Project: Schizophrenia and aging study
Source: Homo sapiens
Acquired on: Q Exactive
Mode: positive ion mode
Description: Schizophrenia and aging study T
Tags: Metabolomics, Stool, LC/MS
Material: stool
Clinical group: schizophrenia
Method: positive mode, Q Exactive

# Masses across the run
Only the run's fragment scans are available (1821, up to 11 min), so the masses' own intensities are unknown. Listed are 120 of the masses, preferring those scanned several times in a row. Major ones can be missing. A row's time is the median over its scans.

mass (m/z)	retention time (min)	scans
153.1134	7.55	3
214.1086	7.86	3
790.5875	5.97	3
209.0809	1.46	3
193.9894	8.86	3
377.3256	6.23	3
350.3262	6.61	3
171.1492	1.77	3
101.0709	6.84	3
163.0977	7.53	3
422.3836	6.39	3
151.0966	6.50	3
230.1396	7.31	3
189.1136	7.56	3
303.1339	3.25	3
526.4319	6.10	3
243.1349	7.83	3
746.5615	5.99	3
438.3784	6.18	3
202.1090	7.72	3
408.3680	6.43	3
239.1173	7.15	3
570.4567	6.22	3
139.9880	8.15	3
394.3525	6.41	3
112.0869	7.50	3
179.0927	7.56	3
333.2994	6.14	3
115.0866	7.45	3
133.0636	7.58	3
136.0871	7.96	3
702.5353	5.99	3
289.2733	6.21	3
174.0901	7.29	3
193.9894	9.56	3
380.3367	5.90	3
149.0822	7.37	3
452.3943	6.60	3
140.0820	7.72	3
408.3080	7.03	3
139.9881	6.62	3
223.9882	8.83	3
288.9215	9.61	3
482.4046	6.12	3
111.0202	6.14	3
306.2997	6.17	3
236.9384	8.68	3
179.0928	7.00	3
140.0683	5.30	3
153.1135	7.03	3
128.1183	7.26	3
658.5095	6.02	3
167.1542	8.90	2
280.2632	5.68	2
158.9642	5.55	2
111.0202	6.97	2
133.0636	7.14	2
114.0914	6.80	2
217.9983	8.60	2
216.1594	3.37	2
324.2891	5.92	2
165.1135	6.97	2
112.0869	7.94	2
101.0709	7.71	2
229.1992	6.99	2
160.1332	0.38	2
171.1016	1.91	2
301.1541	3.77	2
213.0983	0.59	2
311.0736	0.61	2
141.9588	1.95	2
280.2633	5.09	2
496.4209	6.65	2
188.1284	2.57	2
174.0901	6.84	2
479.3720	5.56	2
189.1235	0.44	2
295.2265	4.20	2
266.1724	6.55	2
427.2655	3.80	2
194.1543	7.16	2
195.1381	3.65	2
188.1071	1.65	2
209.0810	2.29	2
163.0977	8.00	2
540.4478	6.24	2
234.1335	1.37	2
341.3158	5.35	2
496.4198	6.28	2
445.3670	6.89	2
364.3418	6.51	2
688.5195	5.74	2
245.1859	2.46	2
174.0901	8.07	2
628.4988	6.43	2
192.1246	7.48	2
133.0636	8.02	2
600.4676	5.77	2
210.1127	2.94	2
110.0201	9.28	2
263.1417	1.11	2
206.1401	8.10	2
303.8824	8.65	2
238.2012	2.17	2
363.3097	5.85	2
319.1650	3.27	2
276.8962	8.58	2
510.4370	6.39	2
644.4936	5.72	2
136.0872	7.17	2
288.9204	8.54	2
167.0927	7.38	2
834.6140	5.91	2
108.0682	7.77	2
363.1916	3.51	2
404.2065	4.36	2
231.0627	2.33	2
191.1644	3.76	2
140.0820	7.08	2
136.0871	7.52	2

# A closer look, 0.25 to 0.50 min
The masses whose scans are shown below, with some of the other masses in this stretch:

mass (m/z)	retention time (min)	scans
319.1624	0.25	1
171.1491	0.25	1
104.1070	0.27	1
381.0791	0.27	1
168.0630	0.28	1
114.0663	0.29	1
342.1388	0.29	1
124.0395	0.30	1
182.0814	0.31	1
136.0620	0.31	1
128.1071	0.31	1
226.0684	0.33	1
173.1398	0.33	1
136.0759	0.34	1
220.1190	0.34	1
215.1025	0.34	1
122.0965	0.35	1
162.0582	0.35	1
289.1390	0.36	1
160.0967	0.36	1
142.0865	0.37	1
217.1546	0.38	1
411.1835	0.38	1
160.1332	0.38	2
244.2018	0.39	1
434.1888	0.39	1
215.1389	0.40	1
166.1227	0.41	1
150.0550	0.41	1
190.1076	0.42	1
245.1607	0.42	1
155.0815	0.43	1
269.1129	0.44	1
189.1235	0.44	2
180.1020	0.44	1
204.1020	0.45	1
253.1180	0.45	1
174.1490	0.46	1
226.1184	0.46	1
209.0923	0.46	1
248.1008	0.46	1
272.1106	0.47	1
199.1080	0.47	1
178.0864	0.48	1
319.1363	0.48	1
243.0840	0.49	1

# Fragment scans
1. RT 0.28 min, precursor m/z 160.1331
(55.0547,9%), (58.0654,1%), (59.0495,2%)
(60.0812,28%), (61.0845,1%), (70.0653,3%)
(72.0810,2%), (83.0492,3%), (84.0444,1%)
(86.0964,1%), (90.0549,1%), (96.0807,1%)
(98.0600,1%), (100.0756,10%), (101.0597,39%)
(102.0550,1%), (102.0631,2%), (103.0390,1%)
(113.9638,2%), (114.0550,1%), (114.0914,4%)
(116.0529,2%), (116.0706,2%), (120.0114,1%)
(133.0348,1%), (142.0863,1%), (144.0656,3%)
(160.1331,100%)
Ion formula C8H18NO2+; adduct and structure open. (p = 1.00)

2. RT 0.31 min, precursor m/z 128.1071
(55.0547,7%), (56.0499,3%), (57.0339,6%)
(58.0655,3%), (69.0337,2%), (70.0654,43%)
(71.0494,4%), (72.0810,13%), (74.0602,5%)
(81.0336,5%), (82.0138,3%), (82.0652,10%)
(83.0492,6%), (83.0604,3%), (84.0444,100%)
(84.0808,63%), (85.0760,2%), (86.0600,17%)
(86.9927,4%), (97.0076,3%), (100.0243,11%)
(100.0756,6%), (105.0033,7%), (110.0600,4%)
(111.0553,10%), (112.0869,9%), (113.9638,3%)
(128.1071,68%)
Ion formula C7H14NO+; adduct and structure open. Possibly formed in the source. (p = 0.99)

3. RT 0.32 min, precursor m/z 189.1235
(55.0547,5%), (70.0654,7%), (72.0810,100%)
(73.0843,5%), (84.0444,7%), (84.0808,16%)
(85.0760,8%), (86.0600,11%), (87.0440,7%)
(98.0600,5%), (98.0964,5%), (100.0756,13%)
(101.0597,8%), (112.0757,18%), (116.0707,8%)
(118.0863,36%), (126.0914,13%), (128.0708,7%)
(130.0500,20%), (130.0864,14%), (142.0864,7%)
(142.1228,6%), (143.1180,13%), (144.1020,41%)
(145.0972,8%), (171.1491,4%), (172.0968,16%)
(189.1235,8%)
C8H17N2O3+; most likely C8H16N2O3 as [M+H]+. No structure assigned. (p = 0.94). Class: Carboxylic acids and derivatives.
Ranked candidates for C8H16N2O3 [M+H]+: Ala-Val, CC(N)C(=O)NC(C(=O)O)C(C)C: 0.14; 2-(3-aminopropanoylamino)-3-methylbutanoic acid, CC(C)C(NC(=O)CCN)C(=O)O: 0.04; none of these: 0.82

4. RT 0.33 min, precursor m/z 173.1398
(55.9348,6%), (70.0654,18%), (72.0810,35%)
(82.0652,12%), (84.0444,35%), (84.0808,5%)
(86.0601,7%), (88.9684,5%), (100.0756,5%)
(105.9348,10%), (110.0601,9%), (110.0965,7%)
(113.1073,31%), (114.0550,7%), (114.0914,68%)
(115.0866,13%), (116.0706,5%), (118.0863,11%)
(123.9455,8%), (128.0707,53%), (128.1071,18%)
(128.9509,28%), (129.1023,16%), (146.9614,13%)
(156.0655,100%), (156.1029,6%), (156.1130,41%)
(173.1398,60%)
Ion formula probably C7H17N4O+. (p = 0.82)

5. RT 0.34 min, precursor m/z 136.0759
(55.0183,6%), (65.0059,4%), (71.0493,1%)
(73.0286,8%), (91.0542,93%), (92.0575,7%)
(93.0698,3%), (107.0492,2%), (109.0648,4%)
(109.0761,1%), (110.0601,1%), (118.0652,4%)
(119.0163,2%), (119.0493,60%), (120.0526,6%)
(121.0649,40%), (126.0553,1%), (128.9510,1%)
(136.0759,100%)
Fragments: 119.0493 C8H7O+, 91.0542 C7H7+, 55.0183 C3H3O+. Ion formula C8H10NO+; adduct and structure open. Possibly formed in the source. (p = 1.00)

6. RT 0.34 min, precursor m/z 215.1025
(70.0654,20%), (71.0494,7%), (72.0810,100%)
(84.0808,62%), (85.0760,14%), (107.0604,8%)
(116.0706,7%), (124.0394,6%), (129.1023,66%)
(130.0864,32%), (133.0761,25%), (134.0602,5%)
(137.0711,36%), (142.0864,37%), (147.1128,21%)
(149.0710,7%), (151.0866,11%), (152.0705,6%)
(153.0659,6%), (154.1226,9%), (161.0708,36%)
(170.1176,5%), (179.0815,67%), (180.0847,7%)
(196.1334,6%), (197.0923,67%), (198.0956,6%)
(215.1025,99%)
C9H15N2O4+; most likely C9H14N2O4 as [M+H]+. No structure assigned. (p = 0.91)

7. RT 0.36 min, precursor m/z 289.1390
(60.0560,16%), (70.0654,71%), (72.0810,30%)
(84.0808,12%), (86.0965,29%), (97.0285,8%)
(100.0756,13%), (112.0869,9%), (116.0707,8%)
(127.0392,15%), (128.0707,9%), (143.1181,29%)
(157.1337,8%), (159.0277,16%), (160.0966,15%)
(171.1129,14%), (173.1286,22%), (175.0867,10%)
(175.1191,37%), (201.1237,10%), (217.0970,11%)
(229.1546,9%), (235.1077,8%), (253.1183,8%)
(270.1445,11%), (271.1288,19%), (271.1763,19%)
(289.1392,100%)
Ion formula probably C12H21N2O6+. The call may need more than this one scan. (p = 0.59)

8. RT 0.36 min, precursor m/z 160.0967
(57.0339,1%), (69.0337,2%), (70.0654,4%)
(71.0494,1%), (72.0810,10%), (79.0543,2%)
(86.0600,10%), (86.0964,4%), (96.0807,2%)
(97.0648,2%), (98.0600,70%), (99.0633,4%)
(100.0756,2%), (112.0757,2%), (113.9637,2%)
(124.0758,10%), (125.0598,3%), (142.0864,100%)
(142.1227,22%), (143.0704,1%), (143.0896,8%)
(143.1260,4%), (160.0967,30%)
Assigned product ions: 142.0864 C7H12NO2+, 124.0758 C7H10NO+, 98.0600 C5H8NO+, 72.0810 C4H10N+. Ion formula C7H14NO3+; adduct and structure open. (p = 1.00) Class: Pyrrolidines.

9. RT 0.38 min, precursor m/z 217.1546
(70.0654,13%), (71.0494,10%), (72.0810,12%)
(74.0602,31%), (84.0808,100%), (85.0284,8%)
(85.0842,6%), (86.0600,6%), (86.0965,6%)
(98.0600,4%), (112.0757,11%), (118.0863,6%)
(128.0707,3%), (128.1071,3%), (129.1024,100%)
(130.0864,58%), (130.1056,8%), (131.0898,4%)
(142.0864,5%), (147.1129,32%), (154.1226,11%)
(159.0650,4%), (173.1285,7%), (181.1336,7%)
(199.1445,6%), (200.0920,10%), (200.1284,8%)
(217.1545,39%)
Tentative: Lys-C4:0 (C10H20N2O3, [M+H]+), CCCC(=O)NC(CCCCN)C(=O)O, or a close isomer. The isomer C4:0 N-Acyl Lysine (CCCC(=O)NCCCCC(N)C(=O)O) fits about as well.

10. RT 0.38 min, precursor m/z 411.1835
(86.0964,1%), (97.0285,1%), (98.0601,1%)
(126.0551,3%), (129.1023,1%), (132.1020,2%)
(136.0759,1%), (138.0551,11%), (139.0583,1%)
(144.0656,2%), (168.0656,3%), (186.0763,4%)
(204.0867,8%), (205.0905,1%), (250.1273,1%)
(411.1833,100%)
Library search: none. No formula scored well. Fragments with one fitting formula: 168.0656 C8H10NO3+, 144.0656 C6H10NO3+, 138.0551 C7H8NO2+, 132.1020 C6H14NO2+, 126.0551 C6H8NO2+.

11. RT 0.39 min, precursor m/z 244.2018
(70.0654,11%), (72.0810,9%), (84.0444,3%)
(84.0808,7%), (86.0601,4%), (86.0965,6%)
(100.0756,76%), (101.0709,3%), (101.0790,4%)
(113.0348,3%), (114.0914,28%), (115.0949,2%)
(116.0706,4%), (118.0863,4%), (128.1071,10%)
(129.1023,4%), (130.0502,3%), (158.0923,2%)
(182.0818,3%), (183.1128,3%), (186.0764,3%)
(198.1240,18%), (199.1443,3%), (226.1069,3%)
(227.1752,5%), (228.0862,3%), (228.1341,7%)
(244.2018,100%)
Assigned product ions: 128.1071 C7H14NO+, 114.0914 C6H12NO+, 100.0756 C5H10NO+, 84.0808 C5H10N+, 72.0810 C4H10N+, 70.0654 C4H8N+. C12H26N3O2+; most likely C12H25N3O2 as [M+H]+. No structure assigned. (p = 0.94). Class: Carboxylic acids and derivatives.
Ranked candidates for C12H25N3O2 [M+H]+: CCC(=O)NCCCCNCCCNC(C)=O (in silico): 0.17; CCC(=O)NCCCNCCCCNC(C)=O (in silico): 0.04; none of these: 0.79

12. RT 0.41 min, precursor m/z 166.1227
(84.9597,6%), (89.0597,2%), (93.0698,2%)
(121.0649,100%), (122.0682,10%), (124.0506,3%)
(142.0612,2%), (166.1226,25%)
Ion formula C10H16NO+; adduct and structure open. (p = 1.00)

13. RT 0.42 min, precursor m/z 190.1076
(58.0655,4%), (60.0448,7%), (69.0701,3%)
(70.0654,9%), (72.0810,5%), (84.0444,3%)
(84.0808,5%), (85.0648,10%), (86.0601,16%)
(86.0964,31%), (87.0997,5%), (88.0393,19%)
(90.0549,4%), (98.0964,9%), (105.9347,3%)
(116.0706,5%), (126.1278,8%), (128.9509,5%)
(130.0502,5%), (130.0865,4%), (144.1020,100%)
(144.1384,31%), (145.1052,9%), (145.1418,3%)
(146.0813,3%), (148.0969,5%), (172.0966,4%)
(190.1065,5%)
Assigned product ions: 144.1020 C7H14NO2+, 86.0964 C5H12N+. Ion formula C8H16NO4+; adduct and structure open. (p = 1.00)

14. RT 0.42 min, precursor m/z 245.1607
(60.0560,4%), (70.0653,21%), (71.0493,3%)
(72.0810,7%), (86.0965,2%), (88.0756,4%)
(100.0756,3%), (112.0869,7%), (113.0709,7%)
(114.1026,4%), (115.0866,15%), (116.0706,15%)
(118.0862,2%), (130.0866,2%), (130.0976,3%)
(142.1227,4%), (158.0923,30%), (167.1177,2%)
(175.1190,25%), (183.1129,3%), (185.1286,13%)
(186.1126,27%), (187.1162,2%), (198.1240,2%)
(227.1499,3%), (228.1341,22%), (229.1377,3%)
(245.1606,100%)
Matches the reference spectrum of C4:0 N-Acyl Arginine. Formula C10H20N4O3, ion [M+H]+, structure CCCC(=O)NC(CCCN=C(N)N)C(=O)O.

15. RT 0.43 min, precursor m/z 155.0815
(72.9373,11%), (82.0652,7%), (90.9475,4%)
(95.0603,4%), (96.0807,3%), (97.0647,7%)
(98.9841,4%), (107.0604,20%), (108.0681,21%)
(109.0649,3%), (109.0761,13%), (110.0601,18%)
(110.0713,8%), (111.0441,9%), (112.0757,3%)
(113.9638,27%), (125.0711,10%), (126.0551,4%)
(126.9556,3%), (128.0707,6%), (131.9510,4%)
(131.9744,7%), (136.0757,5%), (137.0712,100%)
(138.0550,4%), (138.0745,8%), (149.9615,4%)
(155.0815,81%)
Ion formula C7H11N2O2+; adduct and structure open. (p = 1.00)

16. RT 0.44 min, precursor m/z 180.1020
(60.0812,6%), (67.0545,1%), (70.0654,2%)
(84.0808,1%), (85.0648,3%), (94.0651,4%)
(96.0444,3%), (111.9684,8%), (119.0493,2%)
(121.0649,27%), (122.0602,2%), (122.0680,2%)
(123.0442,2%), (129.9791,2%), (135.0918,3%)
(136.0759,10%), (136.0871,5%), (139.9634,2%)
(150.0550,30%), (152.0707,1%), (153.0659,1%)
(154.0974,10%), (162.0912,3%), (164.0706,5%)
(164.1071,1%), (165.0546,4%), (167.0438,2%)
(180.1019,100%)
Assigned ions: 164.0706 C9H10NO2+, 150.0550 C8H8NO2+, 136.0759 C8H10NO+, 121.0649 C8H9O+, 94.0651 C6H8N+, 60.0812 C3H10N+. Ion formula C10H14NO2+; adduct and structure open. (p = 0.98)

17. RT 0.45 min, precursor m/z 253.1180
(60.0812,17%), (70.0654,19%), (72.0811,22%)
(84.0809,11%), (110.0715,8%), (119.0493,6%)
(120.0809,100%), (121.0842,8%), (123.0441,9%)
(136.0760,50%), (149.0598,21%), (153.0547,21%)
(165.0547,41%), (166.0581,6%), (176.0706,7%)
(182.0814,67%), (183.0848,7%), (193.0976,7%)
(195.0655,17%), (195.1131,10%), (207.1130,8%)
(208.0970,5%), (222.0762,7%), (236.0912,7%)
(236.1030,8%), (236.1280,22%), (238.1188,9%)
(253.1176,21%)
Ion formula C12H17N2O4+; adduct and structure open. (p = 1.00)

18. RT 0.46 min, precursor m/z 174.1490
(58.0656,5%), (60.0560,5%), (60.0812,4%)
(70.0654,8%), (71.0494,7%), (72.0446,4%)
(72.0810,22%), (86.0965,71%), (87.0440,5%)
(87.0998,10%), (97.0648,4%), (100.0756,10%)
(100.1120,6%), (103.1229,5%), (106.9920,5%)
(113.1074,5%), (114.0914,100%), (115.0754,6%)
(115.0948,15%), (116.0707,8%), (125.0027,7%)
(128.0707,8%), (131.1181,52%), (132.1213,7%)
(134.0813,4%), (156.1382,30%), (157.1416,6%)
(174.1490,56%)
Fragment formulas: 156.1382 C9H18NO+, 114.0914 C6H12NO+, 86.0965 C5H12N+. Ion formula C9H20NO2+; adduct and structure open. (p = 0.99)

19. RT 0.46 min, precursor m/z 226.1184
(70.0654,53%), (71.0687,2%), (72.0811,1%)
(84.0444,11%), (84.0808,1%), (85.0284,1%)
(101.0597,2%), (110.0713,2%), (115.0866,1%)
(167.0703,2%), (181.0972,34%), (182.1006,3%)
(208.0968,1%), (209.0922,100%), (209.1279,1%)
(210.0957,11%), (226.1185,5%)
Peaks explained: 209.0922 C10H13N2O3+, 181.0972 C9H13N2O2+, 84.0444 C4H6NO+, 70.0654 C4H8N+. Ion formula C10H16N3O3+; adduct and structure open. (p = 1.00) Class: Carboxylic acids and derivatives.

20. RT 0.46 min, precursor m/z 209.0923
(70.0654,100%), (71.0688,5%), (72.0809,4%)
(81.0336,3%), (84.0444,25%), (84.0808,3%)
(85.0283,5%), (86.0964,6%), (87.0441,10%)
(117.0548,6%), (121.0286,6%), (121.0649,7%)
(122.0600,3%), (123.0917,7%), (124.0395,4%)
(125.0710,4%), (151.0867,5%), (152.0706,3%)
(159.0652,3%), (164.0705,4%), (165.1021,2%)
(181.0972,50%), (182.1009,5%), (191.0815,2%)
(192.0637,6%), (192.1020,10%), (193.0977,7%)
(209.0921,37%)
Ion formula C10H13N2O3+; adduct and structure open. (p = 0.98)

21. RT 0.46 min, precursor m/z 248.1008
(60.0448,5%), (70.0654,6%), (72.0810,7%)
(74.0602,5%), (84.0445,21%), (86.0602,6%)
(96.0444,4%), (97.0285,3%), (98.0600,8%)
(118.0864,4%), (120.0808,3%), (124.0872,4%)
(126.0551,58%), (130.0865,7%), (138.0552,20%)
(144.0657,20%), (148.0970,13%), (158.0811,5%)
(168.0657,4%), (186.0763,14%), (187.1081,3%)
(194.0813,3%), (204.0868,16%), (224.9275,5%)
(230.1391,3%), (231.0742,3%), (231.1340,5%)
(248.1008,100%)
C10H15N3NaO3+; most likely C10H15N3O3 as [M+Na]+. No structure assigned. Another ion of the same compound would help confirm this. (p = 0.77)

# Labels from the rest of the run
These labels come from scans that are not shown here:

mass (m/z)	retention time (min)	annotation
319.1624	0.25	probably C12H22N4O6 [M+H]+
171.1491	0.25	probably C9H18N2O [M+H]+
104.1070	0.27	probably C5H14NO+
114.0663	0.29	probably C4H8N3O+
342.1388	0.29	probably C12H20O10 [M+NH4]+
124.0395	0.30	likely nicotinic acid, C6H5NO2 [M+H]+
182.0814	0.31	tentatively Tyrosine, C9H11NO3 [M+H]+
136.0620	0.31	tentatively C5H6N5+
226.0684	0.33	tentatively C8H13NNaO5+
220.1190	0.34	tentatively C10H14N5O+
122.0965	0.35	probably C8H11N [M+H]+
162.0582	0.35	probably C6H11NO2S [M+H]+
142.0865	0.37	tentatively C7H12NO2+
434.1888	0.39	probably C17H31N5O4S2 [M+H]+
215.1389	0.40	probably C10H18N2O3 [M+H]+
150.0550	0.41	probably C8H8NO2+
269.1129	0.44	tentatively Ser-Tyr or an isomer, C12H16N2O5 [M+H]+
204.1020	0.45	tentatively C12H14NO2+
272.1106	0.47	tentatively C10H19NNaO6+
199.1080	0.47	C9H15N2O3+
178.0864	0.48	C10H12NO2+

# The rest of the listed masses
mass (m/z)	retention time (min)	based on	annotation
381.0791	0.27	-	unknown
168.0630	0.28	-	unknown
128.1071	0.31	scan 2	C7H14NO+
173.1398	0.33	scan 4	tentatively C7H17N4O+
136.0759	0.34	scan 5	C8H10NO+
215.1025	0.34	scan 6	probably C9H14N2O4 [M+H]+
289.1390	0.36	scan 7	tentatively C12H21N2O6+
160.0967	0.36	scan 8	C7H14NO3+
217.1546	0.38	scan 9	tentatively Lys-C4:0 or an isomer, C10H20N2O3 [M+H]+
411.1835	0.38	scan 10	unknown
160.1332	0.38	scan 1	C8H18NO2+
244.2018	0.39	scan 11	probably C12H25N3O2 [M+H]+
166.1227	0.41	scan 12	C10H16NO+
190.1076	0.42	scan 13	C8H16NO4+
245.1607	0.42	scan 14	putatively C4:0 N-Acyl Arginine, C10H20N4O3 [M+H]+
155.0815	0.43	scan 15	C7H11N2O2+
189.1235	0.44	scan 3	probably C8H16N2O3 [M+H]+
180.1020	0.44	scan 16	C10H14NO2+
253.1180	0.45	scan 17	C12H17N2O4+
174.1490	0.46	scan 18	C9H20NO2+
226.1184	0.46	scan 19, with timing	probably [M+H]+ of the molecule that gives 248.1008 (C10H15N3O3)
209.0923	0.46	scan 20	C10H13N2O3+
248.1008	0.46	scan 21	probably C10H15N3O3 [M+Na]+
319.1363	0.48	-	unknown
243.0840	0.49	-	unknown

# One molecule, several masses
- At 0.46 min, 2 masses probably come from one molecule, C10H15N3O3: 248.1008 [M+Na]+ and 226.1184 [M+H]+.